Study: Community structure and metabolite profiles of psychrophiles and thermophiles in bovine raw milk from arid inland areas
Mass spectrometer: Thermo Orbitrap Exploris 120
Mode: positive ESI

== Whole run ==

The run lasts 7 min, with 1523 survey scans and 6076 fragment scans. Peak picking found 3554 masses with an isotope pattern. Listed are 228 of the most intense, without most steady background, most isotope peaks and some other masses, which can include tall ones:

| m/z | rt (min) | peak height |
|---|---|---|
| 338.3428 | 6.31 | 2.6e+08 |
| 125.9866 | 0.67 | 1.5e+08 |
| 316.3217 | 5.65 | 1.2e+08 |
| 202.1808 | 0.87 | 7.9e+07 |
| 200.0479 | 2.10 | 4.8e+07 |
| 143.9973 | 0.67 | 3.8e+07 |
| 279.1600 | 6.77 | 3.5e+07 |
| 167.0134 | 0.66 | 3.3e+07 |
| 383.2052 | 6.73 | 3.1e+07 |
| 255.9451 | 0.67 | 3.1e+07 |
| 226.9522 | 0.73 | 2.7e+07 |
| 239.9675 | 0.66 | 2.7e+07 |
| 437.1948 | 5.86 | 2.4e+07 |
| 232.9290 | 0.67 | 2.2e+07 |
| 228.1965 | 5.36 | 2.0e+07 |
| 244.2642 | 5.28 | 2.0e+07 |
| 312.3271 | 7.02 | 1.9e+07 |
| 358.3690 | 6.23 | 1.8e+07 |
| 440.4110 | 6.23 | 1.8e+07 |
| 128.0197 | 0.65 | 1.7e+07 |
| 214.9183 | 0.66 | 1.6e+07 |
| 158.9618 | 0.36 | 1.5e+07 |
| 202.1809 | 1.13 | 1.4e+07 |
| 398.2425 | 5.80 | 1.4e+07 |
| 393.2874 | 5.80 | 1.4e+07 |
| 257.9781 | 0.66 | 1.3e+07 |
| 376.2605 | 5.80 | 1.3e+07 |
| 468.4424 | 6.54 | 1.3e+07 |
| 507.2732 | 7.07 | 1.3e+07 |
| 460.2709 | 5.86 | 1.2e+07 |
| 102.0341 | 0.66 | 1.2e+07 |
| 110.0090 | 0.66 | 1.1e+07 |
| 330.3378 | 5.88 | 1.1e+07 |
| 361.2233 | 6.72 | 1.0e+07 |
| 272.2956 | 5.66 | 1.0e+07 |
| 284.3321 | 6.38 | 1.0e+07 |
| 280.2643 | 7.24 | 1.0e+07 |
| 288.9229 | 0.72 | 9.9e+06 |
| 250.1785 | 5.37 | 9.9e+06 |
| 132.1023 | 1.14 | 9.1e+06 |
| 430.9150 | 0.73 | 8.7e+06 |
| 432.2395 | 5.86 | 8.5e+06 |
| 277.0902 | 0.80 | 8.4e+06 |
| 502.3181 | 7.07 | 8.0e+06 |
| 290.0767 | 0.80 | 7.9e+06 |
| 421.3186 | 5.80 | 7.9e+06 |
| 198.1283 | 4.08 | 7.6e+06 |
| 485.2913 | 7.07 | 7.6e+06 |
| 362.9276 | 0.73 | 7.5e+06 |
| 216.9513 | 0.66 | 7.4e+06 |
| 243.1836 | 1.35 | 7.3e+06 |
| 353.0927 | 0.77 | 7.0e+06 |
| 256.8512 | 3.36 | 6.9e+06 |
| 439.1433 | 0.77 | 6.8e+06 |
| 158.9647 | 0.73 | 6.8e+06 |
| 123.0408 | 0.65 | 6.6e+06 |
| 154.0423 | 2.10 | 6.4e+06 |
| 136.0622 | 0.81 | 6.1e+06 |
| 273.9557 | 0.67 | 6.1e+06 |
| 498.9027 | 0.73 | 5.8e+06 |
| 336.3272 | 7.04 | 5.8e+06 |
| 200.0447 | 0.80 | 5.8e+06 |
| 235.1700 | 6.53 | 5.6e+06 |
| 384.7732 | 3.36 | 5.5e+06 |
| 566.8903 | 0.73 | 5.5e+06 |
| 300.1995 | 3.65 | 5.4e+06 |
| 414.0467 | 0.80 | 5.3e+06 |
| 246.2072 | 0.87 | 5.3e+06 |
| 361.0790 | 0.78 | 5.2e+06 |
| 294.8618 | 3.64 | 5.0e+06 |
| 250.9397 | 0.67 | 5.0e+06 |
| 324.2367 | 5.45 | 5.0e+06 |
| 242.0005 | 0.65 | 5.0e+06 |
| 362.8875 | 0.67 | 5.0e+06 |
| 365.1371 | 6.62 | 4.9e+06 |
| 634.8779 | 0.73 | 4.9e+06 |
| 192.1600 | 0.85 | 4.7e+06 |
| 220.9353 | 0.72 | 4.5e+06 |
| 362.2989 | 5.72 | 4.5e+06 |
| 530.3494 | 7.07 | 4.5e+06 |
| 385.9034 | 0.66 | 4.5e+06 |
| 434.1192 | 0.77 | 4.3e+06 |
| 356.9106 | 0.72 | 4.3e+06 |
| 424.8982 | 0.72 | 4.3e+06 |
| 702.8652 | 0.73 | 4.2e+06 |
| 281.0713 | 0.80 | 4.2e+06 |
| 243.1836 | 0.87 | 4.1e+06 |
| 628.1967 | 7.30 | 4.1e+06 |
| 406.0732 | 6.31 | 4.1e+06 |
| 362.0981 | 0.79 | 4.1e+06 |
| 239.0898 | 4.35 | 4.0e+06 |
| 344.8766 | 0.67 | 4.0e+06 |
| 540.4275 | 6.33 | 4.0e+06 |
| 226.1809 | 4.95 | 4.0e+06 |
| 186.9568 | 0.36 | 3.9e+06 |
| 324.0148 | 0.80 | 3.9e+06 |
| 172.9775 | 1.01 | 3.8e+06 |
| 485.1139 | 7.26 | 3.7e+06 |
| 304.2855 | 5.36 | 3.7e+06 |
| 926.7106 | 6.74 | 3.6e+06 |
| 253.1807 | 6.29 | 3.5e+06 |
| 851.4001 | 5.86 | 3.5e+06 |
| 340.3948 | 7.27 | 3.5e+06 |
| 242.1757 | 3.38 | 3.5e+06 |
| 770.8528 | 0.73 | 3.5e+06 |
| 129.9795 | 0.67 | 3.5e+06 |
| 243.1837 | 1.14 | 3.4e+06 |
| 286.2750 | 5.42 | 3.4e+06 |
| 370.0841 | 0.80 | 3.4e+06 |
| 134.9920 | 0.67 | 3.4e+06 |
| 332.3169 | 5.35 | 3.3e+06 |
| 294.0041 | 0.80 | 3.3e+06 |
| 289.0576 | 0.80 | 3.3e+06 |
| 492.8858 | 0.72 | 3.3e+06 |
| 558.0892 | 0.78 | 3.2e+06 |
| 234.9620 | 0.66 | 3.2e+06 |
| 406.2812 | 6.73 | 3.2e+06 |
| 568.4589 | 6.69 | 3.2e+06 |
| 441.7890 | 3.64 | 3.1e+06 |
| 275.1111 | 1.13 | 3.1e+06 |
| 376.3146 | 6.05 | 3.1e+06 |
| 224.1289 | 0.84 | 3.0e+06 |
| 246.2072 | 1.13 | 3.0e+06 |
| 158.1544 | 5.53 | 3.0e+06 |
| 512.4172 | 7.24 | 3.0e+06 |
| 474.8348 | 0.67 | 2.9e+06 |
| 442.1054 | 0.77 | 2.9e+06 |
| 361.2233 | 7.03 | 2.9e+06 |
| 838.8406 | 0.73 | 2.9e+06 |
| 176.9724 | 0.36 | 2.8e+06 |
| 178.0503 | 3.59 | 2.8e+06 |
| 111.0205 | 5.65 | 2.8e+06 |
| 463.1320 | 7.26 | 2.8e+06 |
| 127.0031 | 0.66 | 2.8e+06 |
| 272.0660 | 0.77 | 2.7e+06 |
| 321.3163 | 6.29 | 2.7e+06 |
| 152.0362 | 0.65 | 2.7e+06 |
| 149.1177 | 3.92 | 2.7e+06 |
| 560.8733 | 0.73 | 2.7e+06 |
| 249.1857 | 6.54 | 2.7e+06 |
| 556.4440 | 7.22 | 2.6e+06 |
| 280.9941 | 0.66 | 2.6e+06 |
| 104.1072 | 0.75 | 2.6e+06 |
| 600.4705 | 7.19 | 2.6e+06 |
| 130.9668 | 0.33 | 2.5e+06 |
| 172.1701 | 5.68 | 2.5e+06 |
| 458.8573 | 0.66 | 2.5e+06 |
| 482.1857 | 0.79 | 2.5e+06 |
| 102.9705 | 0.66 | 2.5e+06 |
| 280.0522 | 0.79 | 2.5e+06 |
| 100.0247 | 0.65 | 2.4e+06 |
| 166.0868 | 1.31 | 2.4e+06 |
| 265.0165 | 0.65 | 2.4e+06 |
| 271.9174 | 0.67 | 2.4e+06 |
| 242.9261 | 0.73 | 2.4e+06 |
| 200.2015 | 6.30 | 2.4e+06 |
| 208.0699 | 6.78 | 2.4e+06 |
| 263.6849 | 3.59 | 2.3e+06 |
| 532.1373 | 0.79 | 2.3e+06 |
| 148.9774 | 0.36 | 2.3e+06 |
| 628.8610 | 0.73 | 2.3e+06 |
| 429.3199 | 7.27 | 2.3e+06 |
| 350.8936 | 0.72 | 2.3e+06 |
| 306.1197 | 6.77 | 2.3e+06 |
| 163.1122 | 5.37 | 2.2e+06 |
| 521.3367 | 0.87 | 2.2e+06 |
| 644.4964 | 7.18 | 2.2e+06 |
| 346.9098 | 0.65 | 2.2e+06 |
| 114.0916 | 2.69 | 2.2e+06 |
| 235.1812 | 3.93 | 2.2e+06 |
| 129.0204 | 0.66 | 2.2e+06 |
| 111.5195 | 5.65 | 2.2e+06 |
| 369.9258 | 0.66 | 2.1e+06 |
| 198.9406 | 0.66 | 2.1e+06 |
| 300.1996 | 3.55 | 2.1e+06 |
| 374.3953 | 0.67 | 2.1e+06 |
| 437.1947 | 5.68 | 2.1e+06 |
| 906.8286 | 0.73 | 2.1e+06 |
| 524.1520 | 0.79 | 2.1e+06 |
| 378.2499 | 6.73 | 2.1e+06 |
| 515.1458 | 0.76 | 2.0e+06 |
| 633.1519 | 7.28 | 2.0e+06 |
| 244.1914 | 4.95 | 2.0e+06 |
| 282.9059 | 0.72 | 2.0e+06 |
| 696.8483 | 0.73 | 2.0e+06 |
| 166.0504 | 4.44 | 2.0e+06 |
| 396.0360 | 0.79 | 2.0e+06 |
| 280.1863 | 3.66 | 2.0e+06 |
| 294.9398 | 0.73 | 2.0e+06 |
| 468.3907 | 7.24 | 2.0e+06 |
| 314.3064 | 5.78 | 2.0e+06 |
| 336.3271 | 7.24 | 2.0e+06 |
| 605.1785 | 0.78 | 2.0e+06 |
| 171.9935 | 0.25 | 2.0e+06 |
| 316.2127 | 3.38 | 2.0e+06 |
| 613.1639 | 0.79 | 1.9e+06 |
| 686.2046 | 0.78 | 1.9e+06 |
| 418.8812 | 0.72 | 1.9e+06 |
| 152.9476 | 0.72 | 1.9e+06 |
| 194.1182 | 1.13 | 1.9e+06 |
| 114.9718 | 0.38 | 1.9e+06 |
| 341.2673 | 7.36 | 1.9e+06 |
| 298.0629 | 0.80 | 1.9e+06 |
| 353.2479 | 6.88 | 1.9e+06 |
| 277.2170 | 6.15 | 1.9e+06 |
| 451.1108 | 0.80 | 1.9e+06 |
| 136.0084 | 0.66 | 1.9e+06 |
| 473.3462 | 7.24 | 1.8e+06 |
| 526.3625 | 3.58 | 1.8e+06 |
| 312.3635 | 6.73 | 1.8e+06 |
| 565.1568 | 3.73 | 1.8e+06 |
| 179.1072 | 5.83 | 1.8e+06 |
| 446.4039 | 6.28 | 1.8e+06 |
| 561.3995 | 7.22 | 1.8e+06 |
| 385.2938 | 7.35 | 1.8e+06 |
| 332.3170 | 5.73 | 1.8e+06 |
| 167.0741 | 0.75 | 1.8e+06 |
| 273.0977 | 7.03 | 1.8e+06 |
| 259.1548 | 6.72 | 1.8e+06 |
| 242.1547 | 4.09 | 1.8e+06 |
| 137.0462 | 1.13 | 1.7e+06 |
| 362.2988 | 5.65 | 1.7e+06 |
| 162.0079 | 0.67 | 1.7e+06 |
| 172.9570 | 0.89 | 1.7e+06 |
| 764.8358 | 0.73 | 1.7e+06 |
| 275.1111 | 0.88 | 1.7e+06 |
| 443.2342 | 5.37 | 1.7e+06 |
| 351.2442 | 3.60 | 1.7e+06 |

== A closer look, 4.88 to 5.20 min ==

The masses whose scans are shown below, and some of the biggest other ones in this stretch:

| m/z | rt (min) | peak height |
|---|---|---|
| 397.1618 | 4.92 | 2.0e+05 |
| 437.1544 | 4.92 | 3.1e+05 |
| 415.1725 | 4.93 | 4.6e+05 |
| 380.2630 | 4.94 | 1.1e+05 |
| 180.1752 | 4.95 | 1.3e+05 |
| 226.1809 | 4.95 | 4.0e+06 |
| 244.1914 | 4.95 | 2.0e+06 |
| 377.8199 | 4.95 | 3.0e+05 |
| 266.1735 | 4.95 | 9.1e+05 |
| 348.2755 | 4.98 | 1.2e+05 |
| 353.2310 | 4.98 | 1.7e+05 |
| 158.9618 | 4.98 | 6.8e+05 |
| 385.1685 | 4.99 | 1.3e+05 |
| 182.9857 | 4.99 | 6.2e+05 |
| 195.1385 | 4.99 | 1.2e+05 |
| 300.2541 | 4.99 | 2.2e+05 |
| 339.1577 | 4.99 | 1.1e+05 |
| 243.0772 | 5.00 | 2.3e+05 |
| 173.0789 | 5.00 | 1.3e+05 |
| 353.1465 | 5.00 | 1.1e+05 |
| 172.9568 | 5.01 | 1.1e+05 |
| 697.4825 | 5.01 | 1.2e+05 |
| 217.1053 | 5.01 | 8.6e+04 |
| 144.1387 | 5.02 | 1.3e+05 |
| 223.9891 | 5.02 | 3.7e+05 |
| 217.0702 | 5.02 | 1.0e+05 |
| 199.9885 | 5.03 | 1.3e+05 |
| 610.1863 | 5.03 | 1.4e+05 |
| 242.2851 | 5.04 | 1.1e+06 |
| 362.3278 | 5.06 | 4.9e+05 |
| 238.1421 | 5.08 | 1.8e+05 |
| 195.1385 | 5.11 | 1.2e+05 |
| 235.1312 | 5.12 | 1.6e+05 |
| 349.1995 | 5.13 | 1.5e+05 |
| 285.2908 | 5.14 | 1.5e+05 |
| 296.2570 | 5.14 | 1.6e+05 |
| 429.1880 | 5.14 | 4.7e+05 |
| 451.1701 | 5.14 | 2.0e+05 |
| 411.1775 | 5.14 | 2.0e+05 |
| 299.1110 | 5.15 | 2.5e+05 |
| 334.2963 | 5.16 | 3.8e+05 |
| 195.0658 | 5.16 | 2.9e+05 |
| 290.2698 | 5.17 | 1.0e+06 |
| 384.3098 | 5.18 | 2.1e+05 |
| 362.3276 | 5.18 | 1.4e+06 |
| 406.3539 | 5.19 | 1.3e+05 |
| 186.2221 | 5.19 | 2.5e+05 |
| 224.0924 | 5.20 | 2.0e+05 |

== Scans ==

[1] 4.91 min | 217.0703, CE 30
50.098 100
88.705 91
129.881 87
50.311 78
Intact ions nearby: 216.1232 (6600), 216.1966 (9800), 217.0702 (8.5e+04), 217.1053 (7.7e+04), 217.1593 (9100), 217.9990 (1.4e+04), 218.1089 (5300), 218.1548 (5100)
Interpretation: Composition C8H10N4NaO2+; not identified further. This ion alone may not settle the call. The spectrum may be mixed.

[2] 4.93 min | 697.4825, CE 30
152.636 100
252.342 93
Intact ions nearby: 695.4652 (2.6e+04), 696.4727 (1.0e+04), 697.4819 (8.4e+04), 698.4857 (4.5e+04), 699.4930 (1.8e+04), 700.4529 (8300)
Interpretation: Tentative composition C39H70O8P+. A better scan would help confirm this. Some main peaks are unassigned, so the spectrum may be mixed.

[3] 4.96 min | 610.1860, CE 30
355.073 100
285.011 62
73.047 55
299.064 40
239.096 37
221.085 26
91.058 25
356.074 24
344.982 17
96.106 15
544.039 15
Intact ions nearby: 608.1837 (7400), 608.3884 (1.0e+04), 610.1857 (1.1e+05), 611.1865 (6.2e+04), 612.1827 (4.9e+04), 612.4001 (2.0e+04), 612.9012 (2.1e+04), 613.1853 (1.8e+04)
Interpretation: Reads as siloxane background ion.

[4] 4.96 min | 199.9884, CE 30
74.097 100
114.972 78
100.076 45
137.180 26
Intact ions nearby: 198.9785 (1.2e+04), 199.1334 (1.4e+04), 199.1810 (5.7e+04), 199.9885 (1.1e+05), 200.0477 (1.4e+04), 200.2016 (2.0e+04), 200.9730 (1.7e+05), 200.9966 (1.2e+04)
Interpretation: Likely iron adduct ion: FeC5H8N2O3+. A better scan would help confirm this.

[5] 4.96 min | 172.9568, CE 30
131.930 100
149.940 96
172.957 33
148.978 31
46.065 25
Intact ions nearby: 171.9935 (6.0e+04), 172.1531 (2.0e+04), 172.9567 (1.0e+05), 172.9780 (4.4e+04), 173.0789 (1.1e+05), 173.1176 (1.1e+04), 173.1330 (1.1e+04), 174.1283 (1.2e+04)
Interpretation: Reads as inorganic or metal-containing ion. The spectrum may be mixed.

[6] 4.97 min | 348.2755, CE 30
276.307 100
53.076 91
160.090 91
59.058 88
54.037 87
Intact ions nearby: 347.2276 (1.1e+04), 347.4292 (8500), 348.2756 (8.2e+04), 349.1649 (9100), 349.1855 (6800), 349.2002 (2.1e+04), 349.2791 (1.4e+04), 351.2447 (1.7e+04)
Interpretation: Tentative composition C18H38NO5+. Some main peaks are unassigned, so the spectrum may be mixed.

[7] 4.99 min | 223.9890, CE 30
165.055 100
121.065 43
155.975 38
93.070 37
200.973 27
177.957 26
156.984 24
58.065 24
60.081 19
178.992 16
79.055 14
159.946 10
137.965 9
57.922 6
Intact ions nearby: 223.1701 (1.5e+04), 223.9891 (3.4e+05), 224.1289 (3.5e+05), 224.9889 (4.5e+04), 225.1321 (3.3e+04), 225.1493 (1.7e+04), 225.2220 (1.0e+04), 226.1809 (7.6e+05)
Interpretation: No confident match or formula. The spectrum may be mixed.

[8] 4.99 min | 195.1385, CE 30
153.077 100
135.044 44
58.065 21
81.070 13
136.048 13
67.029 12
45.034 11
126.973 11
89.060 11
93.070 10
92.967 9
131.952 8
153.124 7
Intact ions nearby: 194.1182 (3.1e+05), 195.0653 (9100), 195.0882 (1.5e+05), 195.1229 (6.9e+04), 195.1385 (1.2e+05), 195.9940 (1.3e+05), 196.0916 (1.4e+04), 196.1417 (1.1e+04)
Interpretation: Tentative composition C12H19O2+. A better scan would help confirm this. Some main peaks are unassigned, so the spectrum may be mixed. The spectrum may be mixed.

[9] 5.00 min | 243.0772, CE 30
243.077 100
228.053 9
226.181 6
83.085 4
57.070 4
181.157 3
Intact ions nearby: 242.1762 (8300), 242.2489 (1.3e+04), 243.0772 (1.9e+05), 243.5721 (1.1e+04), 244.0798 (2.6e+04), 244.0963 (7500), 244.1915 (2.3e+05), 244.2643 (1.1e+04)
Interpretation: Tentative composition C13H11N2O3+.

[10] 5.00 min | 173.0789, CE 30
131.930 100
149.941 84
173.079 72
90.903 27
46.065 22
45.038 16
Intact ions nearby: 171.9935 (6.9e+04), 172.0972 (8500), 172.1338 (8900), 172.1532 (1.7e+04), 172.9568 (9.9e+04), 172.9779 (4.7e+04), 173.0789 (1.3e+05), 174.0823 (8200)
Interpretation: Reads as inorganic or metal-containing ion. A better scan would help confirm this. The spectrum may be mixed.

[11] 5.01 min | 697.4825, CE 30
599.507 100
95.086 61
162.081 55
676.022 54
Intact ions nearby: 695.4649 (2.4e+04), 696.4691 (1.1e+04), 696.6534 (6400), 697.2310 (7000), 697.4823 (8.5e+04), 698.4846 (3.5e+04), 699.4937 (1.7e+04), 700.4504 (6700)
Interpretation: Tentative composition C39H70O8P+.

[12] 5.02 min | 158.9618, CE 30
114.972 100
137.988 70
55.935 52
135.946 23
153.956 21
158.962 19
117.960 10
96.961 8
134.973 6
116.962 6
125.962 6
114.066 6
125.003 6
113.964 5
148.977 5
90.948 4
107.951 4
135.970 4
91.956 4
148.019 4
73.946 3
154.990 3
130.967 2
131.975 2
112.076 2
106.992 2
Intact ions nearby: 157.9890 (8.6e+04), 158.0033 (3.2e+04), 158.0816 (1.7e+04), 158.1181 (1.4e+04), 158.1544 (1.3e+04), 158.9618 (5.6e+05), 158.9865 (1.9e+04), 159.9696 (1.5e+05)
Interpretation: Reads as salt cluster ion.

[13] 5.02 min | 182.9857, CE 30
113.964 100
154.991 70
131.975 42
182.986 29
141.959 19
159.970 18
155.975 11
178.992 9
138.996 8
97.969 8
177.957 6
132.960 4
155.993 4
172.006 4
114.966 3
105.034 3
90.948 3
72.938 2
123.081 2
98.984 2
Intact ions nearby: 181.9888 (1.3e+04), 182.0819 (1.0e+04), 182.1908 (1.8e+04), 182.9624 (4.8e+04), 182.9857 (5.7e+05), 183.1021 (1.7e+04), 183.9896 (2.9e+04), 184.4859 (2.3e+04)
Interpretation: Reads as inorganic or metal-containing ion.

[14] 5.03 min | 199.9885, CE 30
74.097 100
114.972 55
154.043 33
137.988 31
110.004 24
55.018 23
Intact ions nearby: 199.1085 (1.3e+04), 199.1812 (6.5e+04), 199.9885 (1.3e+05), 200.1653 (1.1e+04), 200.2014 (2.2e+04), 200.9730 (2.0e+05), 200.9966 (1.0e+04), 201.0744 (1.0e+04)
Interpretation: Likely iron adduct ion: FeC5H8N2O3+. A better scan would help confirm this.

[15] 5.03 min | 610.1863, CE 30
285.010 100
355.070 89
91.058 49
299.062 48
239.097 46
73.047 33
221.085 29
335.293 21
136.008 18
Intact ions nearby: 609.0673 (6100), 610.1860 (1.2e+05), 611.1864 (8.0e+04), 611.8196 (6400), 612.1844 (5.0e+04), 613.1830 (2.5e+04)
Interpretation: Reads as siloxane background ion.

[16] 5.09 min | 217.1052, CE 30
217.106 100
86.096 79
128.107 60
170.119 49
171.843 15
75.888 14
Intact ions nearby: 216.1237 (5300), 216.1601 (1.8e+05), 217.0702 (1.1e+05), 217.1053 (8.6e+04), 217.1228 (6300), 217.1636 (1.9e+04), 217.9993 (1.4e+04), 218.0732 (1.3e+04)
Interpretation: By mass alone: 86.096 C5H12N+. Possible markers: 86.096 (leucine or isoleucine immonium). The spectrum may be mixed.

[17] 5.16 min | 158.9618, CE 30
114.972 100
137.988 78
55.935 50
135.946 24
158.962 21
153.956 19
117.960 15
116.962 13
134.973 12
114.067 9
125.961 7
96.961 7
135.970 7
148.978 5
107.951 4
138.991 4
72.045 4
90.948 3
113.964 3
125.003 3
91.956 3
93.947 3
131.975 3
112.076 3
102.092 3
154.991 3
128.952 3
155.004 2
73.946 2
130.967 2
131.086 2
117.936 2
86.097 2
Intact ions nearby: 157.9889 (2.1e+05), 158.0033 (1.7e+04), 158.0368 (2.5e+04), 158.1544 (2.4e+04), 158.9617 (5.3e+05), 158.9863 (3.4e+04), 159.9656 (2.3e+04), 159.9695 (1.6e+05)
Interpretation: Reads as salt cluster ion.

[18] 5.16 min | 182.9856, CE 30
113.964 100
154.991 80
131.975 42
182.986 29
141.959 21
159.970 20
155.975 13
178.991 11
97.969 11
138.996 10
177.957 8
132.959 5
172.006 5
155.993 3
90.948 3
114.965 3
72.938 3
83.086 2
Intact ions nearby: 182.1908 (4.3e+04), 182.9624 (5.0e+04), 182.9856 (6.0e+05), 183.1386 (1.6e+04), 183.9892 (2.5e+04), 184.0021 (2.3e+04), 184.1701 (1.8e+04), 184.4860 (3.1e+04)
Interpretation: Reads as inorganic or metal-containing ion.

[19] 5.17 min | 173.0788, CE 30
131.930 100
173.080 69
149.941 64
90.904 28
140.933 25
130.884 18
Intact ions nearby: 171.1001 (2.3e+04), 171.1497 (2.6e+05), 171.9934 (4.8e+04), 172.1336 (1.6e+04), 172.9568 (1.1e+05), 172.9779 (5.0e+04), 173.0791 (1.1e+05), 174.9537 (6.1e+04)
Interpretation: Reads as inorganic or metal-containing ion. A better scan would help confirm this. The spectrum may be mixed.

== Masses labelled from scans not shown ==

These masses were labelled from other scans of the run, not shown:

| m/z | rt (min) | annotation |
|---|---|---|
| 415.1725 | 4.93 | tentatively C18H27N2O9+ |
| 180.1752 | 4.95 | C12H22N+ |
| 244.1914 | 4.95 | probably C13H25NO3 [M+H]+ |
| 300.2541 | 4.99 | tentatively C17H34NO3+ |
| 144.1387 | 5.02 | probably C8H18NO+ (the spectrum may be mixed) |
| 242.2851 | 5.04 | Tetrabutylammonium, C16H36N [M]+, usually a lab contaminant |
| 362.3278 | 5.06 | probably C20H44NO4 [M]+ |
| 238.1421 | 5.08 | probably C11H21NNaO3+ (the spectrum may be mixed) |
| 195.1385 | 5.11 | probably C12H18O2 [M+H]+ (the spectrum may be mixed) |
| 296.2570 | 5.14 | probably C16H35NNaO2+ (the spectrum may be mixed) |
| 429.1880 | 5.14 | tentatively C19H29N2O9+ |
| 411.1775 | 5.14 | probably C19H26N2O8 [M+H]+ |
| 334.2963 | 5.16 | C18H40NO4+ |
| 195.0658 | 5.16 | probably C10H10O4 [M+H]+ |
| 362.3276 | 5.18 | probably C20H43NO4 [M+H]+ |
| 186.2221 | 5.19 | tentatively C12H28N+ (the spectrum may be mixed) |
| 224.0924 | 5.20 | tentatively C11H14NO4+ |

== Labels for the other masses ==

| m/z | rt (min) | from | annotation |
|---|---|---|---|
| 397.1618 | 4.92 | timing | probably [M+H-H2O]+ of the molecule that gives 415.1725 (tentatively C18H26N2O9) |
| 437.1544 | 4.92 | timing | probably [M+Na]+ of the molecule that gives 415.1725 (tentatively C18H26N2O9) |
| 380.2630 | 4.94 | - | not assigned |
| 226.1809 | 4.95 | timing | probably [M+H-H2O]+ of the molecule that gives 244.1914 (C13H25NO3) |
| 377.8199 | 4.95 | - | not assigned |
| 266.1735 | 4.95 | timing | probably [M+Na]+ of the molecule that gives 244.1914 (C13H25NO3) |
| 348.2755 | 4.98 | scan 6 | tentatively C18H38NO5+ (the spectrum may be mixed) |
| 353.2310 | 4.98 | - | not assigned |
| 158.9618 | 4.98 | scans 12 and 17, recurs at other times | probably a salt cluster ion (perhaps background, or a peak's tail) |
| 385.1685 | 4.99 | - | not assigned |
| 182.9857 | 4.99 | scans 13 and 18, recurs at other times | probably an inorganic or metal-containing ion (perhaps background, or a peak's tail) |
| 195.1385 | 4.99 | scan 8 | tentatively C12H19O2+ (the spectrum may be mixed) |
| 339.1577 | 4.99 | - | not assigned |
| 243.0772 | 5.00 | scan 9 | tentatively C13H11N2O3+ |
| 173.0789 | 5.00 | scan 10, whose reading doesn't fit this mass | not assigned |
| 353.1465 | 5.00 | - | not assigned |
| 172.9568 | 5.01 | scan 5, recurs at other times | probably an inorganic or metal-containing ion (perhaps background, or a peak's tail) |
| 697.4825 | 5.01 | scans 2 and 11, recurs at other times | tentatively C39H70O8P+ (the spectrum may be mixed) (perhaps background, or a peak's tail) |
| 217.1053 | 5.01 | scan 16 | not assigned |
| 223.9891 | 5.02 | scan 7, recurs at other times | not assigned (perhaps background, or a peak's tail) |
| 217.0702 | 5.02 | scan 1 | probably C8H10N4NaO2+ (the spectrum may be mixed) |
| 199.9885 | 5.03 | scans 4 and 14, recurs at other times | probably an iron adduct ion (perhaps background, or a peak's tail) |
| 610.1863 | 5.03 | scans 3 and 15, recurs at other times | probably a siloxane background ion (perhaps background, or a peak's tail) |
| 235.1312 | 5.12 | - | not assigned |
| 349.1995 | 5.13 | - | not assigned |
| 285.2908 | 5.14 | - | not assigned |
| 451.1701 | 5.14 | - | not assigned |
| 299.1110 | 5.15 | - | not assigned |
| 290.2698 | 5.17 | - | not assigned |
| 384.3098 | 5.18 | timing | probably [M+Na]+ of the molecule that gives 362.3276 (C20H43NO4) |
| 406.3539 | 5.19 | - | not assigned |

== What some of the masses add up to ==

- At 4.93 min, 3 masses probably come from one molecule, C18H26N2O9: 415.1725 [M+H]+, 437.1544 [M+Na]+ and 397.1618 [M+H-H2O]+.
- At 4.95 min, 3 masses probably come from one molecule, C13H25NO3: 244.1914 [M+H]+, 266.1735 [M+Na]+ and 226.1809 [M+H-H2O]+.
- At 5.18 min, 2 masses probably come from one molecule, C20H43NO4: 362.3276 [M+H]+ and 384.3098 [M+Na]+.